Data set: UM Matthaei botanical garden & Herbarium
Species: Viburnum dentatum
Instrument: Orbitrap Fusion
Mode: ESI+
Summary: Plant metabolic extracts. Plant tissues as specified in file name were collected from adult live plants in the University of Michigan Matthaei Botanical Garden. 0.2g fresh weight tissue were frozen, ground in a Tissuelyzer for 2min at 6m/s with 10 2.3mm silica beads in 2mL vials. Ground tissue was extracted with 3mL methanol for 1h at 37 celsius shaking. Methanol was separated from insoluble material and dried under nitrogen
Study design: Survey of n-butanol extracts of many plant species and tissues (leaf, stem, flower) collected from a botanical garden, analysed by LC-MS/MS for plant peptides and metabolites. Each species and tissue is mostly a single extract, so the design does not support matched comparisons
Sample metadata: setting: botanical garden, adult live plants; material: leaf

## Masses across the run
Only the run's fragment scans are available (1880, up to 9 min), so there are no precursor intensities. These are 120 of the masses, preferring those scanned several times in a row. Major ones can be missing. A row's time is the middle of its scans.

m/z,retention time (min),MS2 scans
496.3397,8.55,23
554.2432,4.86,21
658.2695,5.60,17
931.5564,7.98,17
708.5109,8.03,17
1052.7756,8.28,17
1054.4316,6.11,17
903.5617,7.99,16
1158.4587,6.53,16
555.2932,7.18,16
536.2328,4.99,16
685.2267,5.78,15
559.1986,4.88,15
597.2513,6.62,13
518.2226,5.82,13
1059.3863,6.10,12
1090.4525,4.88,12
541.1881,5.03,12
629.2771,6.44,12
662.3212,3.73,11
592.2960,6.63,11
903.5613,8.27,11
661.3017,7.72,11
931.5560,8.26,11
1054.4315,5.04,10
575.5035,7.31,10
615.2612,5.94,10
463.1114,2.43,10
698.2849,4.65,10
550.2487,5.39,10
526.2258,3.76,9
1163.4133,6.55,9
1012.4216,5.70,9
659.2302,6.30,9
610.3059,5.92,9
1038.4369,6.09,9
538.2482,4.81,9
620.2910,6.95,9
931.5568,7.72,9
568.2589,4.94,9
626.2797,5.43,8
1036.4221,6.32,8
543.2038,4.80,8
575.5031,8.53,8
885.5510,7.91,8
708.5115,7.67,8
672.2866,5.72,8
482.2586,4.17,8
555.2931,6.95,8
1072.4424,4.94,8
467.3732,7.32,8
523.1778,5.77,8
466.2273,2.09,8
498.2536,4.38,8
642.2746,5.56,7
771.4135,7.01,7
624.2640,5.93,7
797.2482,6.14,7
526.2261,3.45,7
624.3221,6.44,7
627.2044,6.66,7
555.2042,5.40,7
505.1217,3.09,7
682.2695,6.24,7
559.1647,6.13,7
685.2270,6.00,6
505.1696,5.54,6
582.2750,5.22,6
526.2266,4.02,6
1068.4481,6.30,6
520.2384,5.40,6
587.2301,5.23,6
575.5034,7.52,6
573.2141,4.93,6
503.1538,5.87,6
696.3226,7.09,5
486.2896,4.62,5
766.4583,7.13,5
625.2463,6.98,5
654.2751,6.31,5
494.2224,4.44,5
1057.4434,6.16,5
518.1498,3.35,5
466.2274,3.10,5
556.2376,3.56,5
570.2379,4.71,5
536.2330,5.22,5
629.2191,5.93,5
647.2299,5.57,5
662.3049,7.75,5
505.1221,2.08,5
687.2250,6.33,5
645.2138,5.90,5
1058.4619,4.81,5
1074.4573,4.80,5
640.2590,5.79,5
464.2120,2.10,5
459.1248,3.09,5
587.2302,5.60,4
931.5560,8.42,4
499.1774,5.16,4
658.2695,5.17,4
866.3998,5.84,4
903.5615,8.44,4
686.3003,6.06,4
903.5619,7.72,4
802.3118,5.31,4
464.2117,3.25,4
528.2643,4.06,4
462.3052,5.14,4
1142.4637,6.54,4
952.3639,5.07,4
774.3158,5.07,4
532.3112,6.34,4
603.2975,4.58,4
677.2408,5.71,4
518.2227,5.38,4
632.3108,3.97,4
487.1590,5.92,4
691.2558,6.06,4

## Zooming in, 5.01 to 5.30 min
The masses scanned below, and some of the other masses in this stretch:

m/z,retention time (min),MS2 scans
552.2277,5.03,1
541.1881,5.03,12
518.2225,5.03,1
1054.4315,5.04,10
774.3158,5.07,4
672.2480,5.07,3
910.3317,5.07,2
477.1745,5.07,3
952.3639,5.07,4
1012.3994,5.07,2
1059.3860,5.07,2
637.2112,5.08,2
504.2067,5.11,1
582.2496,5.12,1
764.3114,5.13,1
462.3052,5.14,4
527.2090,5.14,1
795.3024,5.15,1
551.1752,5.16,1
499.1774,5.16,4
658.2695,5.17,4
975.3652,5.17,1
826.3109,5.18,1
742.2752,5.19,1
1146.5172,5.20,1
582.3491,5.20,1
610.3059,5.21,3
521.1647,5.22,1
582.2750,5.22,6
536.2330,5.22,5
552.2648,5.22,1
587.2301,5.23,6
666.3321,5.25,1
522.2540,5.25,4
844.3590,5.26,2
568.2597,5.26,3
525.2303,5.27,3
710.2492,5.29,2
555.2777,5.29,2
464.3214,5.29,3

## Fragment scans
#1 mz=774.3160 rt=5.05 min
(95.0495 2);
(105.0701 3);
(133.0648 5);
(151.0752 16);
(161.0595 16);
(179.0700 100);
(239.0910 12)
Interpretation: C35H52NO18+; most likely C35H48O18 as [M+NH4]+. No structure assigned. Confidence 0.77.
Annotated peaks:
  m/z 239.0910 C12H15O5+
  m/z 151.0752 C9H11O2+
  m/z 133.0648 C9H9O+

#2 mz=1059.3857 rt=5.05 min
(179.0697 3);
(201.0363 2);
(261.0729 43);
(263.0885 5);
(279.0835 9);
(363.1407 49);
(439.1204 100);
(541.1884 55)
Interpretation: Ion formula C46H68NaO26+; adduct and structure open. Confidence 0.99.
Annotated peaks:
  m/z 439.1204 C18H24NaO11+
  m/z 363.1407 C17H24NaO7+
  m/z 279.0835 C12H16NaO6+
  m/z 263.0885 C12H16NaO5+
  m/z 261.0729 C12H14NaO5+

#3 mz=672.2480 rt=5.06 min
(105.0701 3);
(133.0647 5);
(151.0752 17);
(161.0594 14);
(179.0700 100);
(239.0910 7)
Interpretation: C30H42NO16+; most likely C30H38O16 as [M+NH4]+. No structure assigned. Confidence 0.90.
Annotated peaks:
  m/z 239.0910 C12H15O5+
  m/z 151.0752 C9H11O2+
  m/z 133.0647 C9H9O+

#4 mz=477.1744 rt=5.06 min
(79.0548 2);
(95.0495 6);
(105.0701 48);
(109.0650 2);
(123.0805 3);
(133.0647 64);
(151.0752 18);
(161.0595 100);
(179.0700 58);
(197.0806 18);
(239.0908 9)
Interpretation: Ion formula C24H29O10+; adduct and structure open. Confidence 0.96.
Annotated peaks:
  m/z 239.0908 C12H15O5+
  m/z 197.0806 C10H13O4+
  m/z 151.0752 C9H11O2+
  m/z 133.0647 C9H9O+
  m/z 105.0701 C8H9+
  m/z 95.0495 C6H7O+

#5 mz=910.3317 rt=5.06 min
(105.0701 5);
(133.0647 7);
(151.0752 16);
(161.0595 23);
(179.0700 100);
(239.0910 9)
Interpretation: Best ion formula, uncertain: C42H56NO21+. Confidence 0.61.
Annotated peaks:
  m/z 239.0910 C12H15O5+
  m/z 151.0752 C9H11O2+
  m/z 133.0647 C9H9O+
  m/z 105.0701 C8H9+

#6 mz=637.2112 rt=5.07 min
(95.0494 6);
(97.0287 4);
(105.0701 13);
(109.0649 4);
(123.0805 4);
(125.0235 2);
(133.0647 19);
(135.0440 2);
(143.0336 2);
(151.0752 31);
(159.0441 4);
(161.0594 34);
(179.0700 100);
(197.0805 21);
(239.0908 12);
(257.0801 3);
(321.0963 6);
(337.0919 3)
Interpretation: Appears at about the same time as scan 3, and the two masses fit one molecule, C30H38O16, as [M+NH4]+ there and [M+H-H2O]+ here. The ion is then C30H37O15+.
Annotated peaks:
  m/z 321.0963 C16H17O7+
  m/z 239.0908 C12H15O5+
  m/z 197.0805 C10H13O4+
  m/z 159.0441 C10H7O2+
  m/z 151.0752 C9H11O2+
  m/z 133.0647 C9H9O+
  m/z 123.0805 C8H11O+
  m/z 105.0701 C8H9+
  m/z 95.0494 C6H7O+

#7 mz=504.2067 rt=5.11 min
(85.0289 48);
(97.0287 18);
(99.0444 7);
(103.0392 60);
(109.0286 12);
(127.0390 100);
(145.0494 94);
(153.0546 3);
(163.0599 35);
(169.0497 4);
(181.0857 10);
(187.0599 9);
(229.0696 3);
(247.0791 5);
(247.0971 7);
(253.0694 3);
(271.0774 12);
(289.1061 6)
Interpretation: C22H34NO12+; most likely C22H30O12 as [M+NH4]+. No structure assigned. Confidence 0.99.
Annotated peaks:
  m/z 247.0971 C14H15O4+
  m/z 187.0599 C8H11O5+
  m/z 181.0857 C10H13O3+
  m/z 169.0497 C8H9O4+
  m/z 163.0599 C6H11O5+
  m/z 145.0494 C6H9O4+
  m/z 127.0390 C6H7O3+
  m/z 109.0286 C6H5O2+
  m/z 103.0392 C4H7O3+
  m/z 99.0444 C5H7O2+
  m/z 97.0287 C5H5O2+
  m/z 85.0289 C4H5O2+

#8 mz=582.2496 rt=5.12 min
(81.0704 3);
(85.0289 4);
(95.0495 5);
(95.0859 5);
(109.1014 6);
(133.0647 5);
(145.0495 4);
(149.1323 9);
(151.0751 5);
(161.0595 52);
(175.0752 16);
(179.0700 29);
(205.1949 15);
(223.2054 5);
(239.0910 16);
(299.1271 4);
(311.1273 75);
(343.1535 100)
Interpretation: By mass alone: 149.1323 C11H17+, 109.1014 C8H13+, 95.0495 C6H7O+.

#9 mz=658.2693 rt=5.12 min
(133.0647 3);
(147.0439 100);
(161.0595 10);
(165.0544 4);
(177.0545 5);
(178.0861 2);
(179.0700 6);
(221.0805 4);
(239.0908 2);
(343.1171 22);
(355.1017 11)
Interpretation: C30H44NO15+; most likely C30H40O15 as [M+NH4]+. No structure assigned. Confidence 0.85.
Annotated peaks:
  m/z 355.1017 C16H19O9+
  m/z 343.1171 C19H19O6+
  m/z 221.0805 C12H13O4+
  m/z 177.0545 C10H9O3+
  m/z 147.0439 C9H7O2+

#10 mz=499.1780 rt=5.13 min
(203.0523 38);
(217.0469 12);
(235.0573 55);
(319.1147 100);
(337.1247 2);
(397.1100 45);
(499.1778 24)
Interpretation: C21H32NaO12+; most likely C21H32O12 as [M+Na]+. No structure assigned. Confidence 0.99.
Possible structures for C21H32O12 [M+Na]+ (probability):
  Kanokoside A, CC(C)CC(=O)OC1OC=C(COC2OC(CO)C(O)C(O)C2O)C2C3OC3C(O)(CO)C12, p=0.24
  none of these, p=0.76
Annotated peaks:
  m/z 499.1778 C21H32NaO12+ precursor
  m/z 397.1100 C16H22NaO10+
  m/z 319.1147 C15H20NaO6+
  m/z 235.0573 C10H12NaO5+
  m/z 217.0469 C10H10NaO4+
  m/z 203.0523 C6H12NaO6+

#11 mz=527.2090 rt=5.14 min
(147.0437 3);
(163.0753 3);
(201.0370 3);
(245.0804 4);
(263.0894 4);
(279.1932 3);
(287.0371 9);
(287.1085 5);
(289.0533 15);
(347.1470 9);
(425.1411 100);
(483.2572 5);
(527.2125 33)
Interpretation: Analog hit: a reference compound | CC(=O)OCC1(O)C(O)CC2C(COC3OC(CO)C(O)C(O)C3O)=COC(OC(=O)CC(C)C)C21 | [M+Na]+ | delta -15.9949 | -O. So [M+Na]+ of C23H36O12. The link is tentative.
Annotated peaks:
  m/z 527.2125 C23H36NaO12+ precursor
  m/z 425.1411 C18H26NaO10+
  m/z 347.1470 C17H24NaO6+
  m/z 263.0894 C12H16NaO5+
  m/z 245.0804 C14H13O4+
  m/z 201.0370 C6H10NaO6+
  m/z 163.0753 C10H11O2+

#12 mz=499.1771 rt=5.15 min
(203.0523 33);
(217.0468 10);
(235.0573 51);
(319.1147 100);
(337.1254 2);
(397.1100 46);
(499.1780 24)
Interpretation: C21H32NaO12+; most likely C21H32O12 as [M+Na]+. No structure assigned. Confidence 0.99.
Possible structures for C21H32O12 [M+Na]+ (probability):
  Kanokoside A, CC(C)CC(=O)OC1OC=C(COC2OC(CO)C(O)C(O)C2O)C2C3OC3C(O)(CO)C12, p=0.24
  none of these, p=0.76
Annotated peaks:
  m/z 499.1780 C21H32NaO12+ precursor
  m/z 397.1100 C16H22NaO10+
  m/z 319.1147 C15H20NaO6+
  m/z 235.0573 C10H12NaO5+
  m/z 217.0468 C10H10NaO4+
  m/z 203.0523 C6H12NaO6+

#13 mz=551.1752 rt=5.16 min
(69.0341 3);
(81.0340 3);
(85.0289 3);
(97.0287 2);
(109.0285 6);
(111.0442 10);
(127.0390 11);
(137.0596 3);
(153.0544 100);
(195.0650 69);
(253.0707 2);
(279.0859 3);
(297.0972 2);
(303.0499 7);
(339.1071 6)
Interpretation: Ion formula C26H31O13+; adduct and structure open. Confidence 0.97.
Annotated peaks:
  m/z 339.1071 C16H19O8+
  m/z 303.0499 C15H11O7+
  m/z 195.0650 C10H11O4+
  m/z 153.0544 C8H9O3+
  m/z 127.0390 C6H7O3+
  m/z 111.0442 C6H7O2+
  m/z 109.0285 C6H5O2+

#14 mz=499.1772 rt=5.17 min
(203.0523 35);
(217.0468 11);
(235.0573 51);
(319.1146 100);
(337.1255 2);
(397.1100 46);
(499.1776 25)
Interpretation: C21H32NaO12+; most likely C21H32O12 as [M+Na]+. No structure assigned. Confidence 0.99.
Possible structures for C21H32O12 [M+Na]+ (probability):
  Kanokoside A, CC(C)CC(=O)OC1OC=C(COC2OC(CO)C(O)C(O)C2O)C2C3OC3C(O)(CO)C12, p=0.24
  none of these, p=0.76
Annotated peaks:
  m/z 499.1776 C21H32NaO12+ precursor
  m/z 397.1100 C16H22NaO10+
  m/z 319.1146 C15H20NaO6+
  m/z 235.0573 C10H12NaO5+
  m/z 217.0468 C10H10NaO4+
  m/z 203.0523 C6H12NaO6+

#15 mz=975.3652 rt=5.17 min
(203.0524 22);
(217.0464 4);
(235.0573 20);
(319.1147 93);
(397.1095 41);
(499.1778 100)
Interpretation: Appears at about the same time as scan 10, and the two masses fit one molecule, C21H32O12, as [M+Na]+ there and [2M+Na]+ here. So this ion is probably C42H64NaO24+.
Annotated peaks:
  m/z 499.1778 C21H32NaO12+
  m/z 397.1095 C16H22NaO10+
  m/z 319.1147 C15H20NaO6+
  m/z 235.0573 C10H12NaO5+
  m/z 217.0464 C10H10NaO4+
  m/z 203.0524 C6H12NaO6+

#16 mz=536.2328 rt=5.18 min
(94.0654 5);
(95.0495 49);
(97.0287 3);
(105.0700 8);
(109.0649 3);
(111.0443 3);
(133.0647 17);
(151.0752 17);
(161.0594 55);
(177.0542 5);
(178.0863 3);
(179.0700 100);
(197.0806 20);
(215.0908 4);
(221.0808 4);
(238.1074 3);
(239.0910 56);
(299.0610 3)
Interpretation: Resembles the [M+NH4]+ spectrum of a known compound (CC(=O)OCC1(O)C(O)CC2C(COC3OC(CO)C(O)C(O)C3O)=COC(OC(=O)CC(C)C)C21, m/z 538.2494); the precursor differs by -H2. Ion C23H38NO13+, neutral C23H34O13. The scaffold is a hypothesis.
Annotated peaks:
  m/z 239.0910 C12H15O5+
  m/z 238.1074 C12H16NO4+
  m/z 221.0808 C12H13O4+
  m/z 215.0908 C10H15O5+
  m/z 197.0806 C10H13O4+
  m/z 178.0863 C10H12NO2+
  m/z 177.0542 C10H9O3+
  m/z 151.0752 C9H11O2+
  m/z 133.0647 C9H9O+
  m/z 111.0443 C6H7O2+
  m/z 109.0649 C7H9O+
  m/z 105.0700 C8H9+
  m/z 97.0287 C5H5O2+
  m/z 95.0495 C6H7O+
  m/z 94.0654 C6H8N+

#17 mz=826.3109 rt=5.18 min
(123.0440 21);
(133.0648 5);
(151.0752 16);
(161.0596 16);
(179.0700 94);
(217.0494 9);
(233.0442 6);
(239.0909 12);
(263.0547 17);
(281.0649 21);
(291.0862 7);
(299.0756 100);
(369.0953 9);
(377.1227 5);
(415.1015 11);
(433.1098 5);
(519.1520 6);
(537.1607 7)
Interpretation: Best ion formula, uncertain: C38H52NO19+. Confidence 0.64.
Annotated peaks:
  m/z 537.1607 C25H29O13+
  m/z 519.1520 C25H27O12+
  m/z 415.1015 C21H19O9+
  m/z 377.1227 C19H21O8+
  m/z 299.0756 C13H15O8+
  m/z 291.0862 C15H15O6+
  m/z 281.0649 C13H13O7+
  m/z 263.0547 C13H11O6+
  m/z 239.0909 C12H15O5+
  m/z 233.0442 C12H9O5+
  m/z 217.0494 C12H9O4+
  m/z 151.0752 C9H11O2+
  m/z 133.0648 C9H9O+
  m/z 123.0440 C7H7O2+

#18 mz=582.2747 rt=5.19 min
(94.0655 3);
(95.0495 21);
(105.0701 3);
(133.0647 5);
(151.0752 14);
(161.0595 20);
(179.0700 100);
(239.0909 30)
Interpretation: C25H44NO14+; most likely C25H40O14 as [M+NH4]+. No structure assigned. Confidence 0.75.
Annotated peaks:
  m/z 239.0909 C12H15O5+
  m/z 151.0752 C9H11O2+
  m/z 133.0647 C9H9O+
  m/z 95.0495 C6H7O+

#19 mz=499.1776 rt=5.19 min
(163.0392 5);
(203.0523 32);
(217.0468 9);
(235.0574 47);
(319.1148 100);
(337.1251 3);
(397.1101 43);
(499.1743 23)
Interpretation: C21H32NaO12+; most likely C21H32O12 as [M+Na]+. No structure assigned. Confidence 0.99. Likely class: Prenol lipids.
Possible structures for C21H32O12 [M+Na]+ (probability):
  Kanokoside A, CC(C)CC(=O)OC1OC=C(COC2OC(CO)C(O)C(O)C2O)C2C3OC3C(O)(CO)C12, p=0.24
  none of these, p=0.76
Annotated peaks:
  m/z 499.1743 C21H32NaO12+ precursor
  m/z 397.1101 C16H22NaO10+
  m/z 319.1148 C15H20NaO6+
  m/z 235.0574 C10H12NaO5+
  m/z 217.0468 C10H10NaO4+
  m/z 203.0523 C6H12NaO6+
  m/z 163.0392 C9H7O3+

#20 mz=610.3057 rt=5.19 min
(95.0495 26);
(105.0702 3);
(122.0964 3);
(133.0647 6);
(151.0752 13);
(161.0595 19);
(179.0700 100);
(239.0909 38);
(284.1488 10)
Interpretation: C27H48NO14+; most likely C27H44O14 as [M+NH4]+. No structure assigned. Confidence 0.75.
Annotated peaks:
  m/z 284.1488 C14H22NO5+
  m/z 239.0909 C12H15O5+
  m/z 151.0752 C9H11O2+
  m/z 133.0647 C9H9O+
  m/z 95.0495 C6H7O+

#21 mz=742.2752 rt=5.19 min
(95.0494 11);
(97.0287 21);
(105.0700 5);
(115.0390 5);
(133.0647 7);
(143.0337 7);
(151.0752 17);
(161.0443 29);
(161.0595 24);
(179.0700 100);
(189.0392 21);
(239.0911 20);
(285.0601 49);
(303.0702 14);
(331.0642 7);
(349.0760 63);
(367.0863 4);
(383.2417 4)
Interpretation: Best ion formula, uncertain: C30H48NO20+. Confidence 0.61.
Annotated peaks:
  m/z 367.0863 C13H19O12+
  m/z 349.0760 C13H17O11+
  m/z 285.0601 C12H13O8+
  m/z 239.0911 C12H15O5+
  m/z 189.0392 C7H9O6+
  m/z 161.0443 C6H9O5+
  m/z 151.0752 C9H11O2+
  m/z 143.0337 C6H7O4+
  m/z 133.0647 C9H9O+
  m/z 115.0390 C5H7O3+
  m/z 105.0700 C8H9+
  m/z 97.0287 C5H5O2+
  m/z 95.0494 C6H7O+

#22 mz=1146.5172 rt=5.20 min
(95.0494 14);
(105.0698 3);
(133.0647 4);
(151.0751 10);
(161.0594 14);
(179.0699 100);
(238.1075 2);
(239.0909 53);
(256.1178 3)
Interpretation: Appears at about the same time as scan 18, and the two masses fit one molecule, C25H40O14, as [M+NH4]+ there and [2M+NH4]+ here. The ion is then C50H84NO28+.
Annotated peaks:
  m/z 239.0909 C12H15O5+
  m/z 151.0751 C9H11O2+
  m/z 95.0494 C6H7O+

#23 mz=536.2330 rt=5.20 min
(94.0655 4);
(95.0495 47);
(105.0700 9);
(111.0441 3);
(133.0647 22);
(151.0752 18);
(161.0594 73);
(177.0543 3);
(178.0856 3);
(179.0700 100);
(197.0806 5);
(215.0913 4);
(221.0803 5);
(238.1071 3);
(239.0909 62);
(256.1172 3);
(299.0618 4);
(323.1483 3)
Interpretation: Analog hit: a known compound | CC(=O)OCC1(O)C(O)CC2C(COC3OC(CO)C(O)C(O)C3O)=COC(OC(=O)CC(C)C)C21 | [M+NH4]+ | delta -2.0157 | -H2. Likely C23H34O13, observed as [M+NH4]+. The link is tentative.
Annotated peaks:
  m/z 256.1172 C12H18NO5+
  m/z 239.0909 C12H15O5+
  m/z 238.1071 C12H16NO4+
  m/z 221.0803 C12H13O4+
  m/z 215.0913 C10H15O5+
  m/z 197.0806 C10H13O4+
  m/z 178.0856 C10H12NO2+
  m/z 177.0543 C10H9O3+
  m/z 151.0752 C9H11O2+
  m/z 133.0647 C9H9O+
  m/z 111.0441 C6H7O2+
  m/z 105.0700 C8H9+
  m/z 95.0495 C6H7O+
  m/z 94.0655 C6H8N+

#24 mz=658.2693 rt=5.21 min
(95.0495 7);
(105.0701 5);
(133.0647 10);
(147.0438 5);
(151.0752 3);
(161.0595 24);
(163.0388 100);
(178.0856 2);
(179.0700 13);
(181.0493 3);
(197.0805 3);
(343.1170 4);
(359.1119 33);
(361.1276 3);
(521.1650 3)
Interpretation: C30H44NO15+; most likely C30H40O15 as [M+NH4]+. No structure assigned. Confidence 0.99.
Annotated peaks:
  m/z 359.1119 C19H19O7+
  m/z 163.0388 C9H7O3+
  m/z 147.0438 C9H7O2+
  m/z 133.0647 C9H9O+
  m/z 105.0701 C8H9+
  m/z 95.0495 C6H7O+

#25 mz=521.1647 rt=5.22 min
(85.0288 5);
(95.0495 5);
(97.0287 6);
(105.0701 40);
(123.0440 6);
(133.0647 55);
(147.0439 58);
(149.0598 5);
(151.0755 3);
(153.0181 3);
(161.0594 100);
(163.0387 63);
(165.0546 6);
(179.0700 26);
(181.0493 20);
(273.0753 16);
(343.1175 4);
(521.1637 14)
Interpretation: Ion formula C25H29O12+; adduct and structure open. Confidence 1.00.
Annotated peaks:
  m/z 521.1637 C25H29O12+ precursor
  m/z 343.1175 C19H19O6+
  m/z 273.0753 C15H13O5+
  m/z 181.0493 C9H9O4+
  m/z 165.0546 C9H9O3+
  m/z 163.0387 C9H7O3+
  m/z 149.0598 C9H9O2+
  m/z 147.0439 C9H7O2+
  m/z 133.0647 C9H9O+
  m/z 123.0440 C7H7O2+
  m/z 105.0701 C8H9+
  m/z 97.0287 C5H5O2+
  m/z 95.0495 C6H7O+
  m/z 85.0288 C4H5O2+

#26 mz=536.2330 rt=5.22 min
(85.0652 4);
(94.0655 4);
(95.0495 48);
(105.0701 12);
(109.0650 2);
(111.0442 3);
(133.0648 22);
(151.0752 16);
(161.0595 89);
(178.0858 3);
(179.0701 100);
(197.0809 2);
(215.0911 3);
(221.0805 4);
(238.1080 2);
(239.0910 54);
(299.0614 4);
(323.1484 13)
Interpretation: C23H38NO13+; most likely C23H34O13 as [M+NH4]+. No structure assigned. Confidence 0.99.
Annotated peaks:
  m/z 323.1484 C17H23O6+
  m/z 299.0614 C9H15O11+
  m/z 239.0910 C12H15O5+
  m/z 151.0752 C9H11O2+
  m/z 133.0648 C9H9O+
  m/z 105.0701 C8H9+
  m/z 95.0495 C6H7O+

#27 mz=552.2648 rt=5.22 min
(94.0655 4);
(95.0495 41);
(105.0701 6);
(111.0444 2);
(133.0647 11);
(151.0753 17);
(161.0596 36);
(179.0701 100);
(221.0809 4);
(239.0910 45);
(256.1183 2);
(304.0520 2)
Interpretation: Best ion formula, uncertain: C24H42NO13+. Confidence 0.88.
Annotated peaks:
  m/z 239.0910 C12H15O5+
  m/z 151.0753 C9H11O2+
  m/z 133.0647 C9H9O+
  m/z 105.0701 C8H9+
  m/z 95.0495 C6H7O+

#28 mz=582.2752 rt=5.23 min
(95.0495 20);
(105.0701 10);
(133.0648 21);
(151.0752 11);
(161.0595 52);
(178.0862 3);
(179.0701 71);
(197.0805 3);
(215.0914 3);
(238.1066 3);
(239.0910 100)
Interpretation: C25H44NO14+; most likely C25H40O14 as [M+NH4]+. No structure assigned. Confidence 0.75.
Annotated peaks:
  m/z 239.0910 C12H15O5+
  m/z 151.0752 C9H11O2+
  m/z 133.0648 C9H9O+
  m/z 105.0701 C8H9+
  m/z 95.0495 C6H7O+

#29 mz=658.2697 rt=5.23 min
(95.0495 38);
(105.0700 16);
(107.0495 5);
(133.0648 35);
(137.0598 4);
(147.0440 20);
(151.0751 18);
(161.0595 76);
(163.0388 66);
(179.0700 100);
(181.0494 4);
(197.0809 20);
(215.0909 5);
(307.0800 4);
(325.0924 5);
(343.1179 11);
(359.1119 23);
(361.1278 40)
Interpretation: C30H44NO15+; most likely C30H40O15 as [M+NH4]+. No structure assigned. Confidence 0.99. Likely class: Prenol lipids.
Annotated peaks:
  m/z 361.1278 C19H21O7+
  m/z 359.1119 C19H19O7+
  m/z 343.1179 C19H19O6+
  m/z 325.0924 C15H17O8+
  m/z 215.0909 C10H15O5+
  m/z 197.0809 C10H13O4+
  m/z 181.0494 C9H9O4+
  m/z 163.0388 C9H7O3+
  m/z 151.0751 C9H11O2+
  m/z 147.0440 C9H7O2+
  m/z 137.0598 C8H9O2+
  m/z 133.0648 C9H9O+
  m/z 107.0495 C7H7O+
  m/z 105.0700 C8H9+
  m/z 95.0495 C6H7O+

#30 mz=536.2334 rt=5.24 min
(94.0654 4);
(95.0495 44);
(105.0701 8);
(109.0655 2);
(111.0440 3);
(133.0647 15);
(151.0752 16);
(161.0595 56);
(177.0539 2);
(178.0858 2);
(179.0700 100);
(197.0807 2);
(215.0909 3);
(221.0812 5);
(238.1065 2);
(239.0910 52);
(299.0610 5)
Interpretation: C23H38NO13+; most likely C23H34O13 as [M+NH4]+. No structure assigned. Confidence 0.99. Likely class: Prenol lipids.
Annotated peaks:
  m/z 299.0610 C9H15O11+
  m/z 239.0910 C12H15O5+
  m/z 221.0812 C12H13O4+
  m/z 151.0752 C9H11O2+
  m/z 133.0647 C9H9O+
  m/z 105.0701 C8H9+
  m/z 95.0495 C6H7O+

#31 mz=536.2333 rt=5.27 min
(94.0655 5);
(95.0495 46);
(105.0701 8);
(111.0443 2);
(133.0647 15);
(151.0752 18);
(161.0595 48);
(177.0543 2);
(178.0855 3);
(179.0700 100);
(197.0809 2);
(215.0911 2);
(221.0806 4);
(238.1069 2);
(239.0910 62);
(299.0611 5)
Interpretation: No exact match. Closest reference: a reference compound, CC(=O)OCC1(O)C(O)CC2C(COC3OC(CO)C(O)C(O)C3O)=COC(OC(=O)CC(C)C)C21 ([M+NH4]+ 538.2494), shifted by -2.0157 (-H2). Ion C23H38NO13+, neutral C23H34O13. The link is tentative.
Annotated peaks:
  m/z 239.0910 C12H15O5+
  m/z 238.1069 C12H16NO4+
  m/z 221.0806 C12H13O4+
  m/z 215.0911 C10H15O5+
  m/z 197.0809 C10H13O4+
  m/z 178.0855 C10H12NO2+
  m/z 177.0543 C10H9O3+
  m/z 151.0752 C9H11O2+
  m/z 133.0647 C9H9O+
  m/z 111.0443 C6H7O2+
  m/z 105.0701 C8H9+
  m/z 95.0495 C6H7O+
  m/z 94.0655 C6H8N+

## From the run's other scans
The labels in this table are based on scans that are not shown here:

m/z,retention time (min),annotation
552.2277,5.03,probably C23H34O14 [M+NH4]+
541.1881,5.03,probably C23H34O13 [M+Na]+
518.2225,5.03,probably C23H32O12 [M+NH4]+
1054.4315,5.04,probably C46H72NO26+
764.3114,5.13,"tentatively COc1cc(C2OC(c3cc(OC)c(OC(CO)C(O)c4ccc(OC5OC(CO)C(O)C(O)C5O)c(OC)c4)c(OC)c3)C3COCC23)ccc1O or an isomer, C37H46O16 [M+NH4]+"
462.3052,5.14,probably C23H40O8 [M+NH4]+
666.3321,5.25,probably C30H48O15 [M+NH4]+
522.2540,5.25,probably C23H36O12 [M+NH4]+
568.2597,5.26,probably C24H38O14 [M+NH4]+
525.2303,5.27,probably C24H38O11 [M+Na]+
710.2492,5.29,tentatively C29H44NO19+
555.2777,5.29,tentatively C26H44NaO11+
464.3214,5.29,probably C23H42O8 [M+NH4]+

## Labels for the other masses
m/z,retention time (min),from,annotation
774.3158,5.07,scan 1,probably C35H48O18 [M+NH4]+
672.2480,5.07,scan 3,probably C30H38O16 [M+NH4]+
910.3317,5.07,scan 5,tentatively C42H56NO21+
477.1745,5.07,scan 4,C24H29O10+
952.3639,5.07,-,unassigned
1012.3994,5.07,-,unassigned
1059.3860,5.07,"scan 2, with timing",probably [2M+Na]+ of the molecule that gives 541.1881 (C23H34O13)
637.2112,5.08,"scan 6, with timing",probably [M+H-H2O]+ of the molecule that gives 672.2480 (C30H38O16)
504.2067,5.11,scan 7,probably C22H30O12 [M+NH4]+
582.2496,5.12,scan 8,unassigned
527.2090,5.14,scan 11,probably C23H36O12 [M+Na]+
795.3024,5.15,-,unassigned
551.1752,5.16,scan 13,C26H31O13+
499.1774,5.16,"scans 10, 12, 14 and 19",probably C21H32O12 [M+Na]+
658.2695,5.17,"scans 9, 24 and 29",probably C30H40O15 [M+NH4]+
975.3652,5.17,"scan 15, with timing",probably [2M+Na]+ of the molecule that gives 499.1774 (C21H32O12)
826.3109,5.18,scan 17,tentatively C38H52NO19+
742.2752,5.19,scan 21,tentatively C30H48NO20+
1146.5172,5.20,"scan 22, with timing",probably [2M+NH4]+ of the molecule that gives 582.2750 (C25H40O14)
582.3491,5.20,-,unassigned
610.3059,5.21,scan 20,probably C27H44O14 [M+NH4]+
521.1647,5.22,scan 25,C25H29O12+
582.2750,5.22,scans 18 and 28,probably C25H40O14 [M+NH4]+
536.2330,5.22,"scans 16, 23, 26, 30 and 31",probably C23H34O13 [M+NH4]+
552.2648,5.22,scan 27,tentatively C24H42NO13+
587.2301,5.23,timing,probably [M+Na]+ of the molecule that gives 582.2750 (C25H40O14)
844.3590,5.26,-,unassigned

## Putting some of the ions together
- At 5.03 min, 2 masses probably come from one molecule, C23H34O13: 541.1881 [M+Na]+ and 1059.3860 [2M+Na]+.
- At 5.07 min, 2 masses probably come from one molecule, C30H38O16: 672.2480 [M+NH4]+ and 637.2112 [M+H-H2O]+.
- At 5.16 min, 2 masses probably come from one molecule, C21H32O12: 499.1774 [M+Na]+ and 975.3652 [2M+Na]+.
- At 5.22 min, 3 masses probably come from one molecule, C25H40O14: 582.2750 [M+NH4]+, 587.2301 [M+Na]+ and 1146.5172 [2M+NH4]+.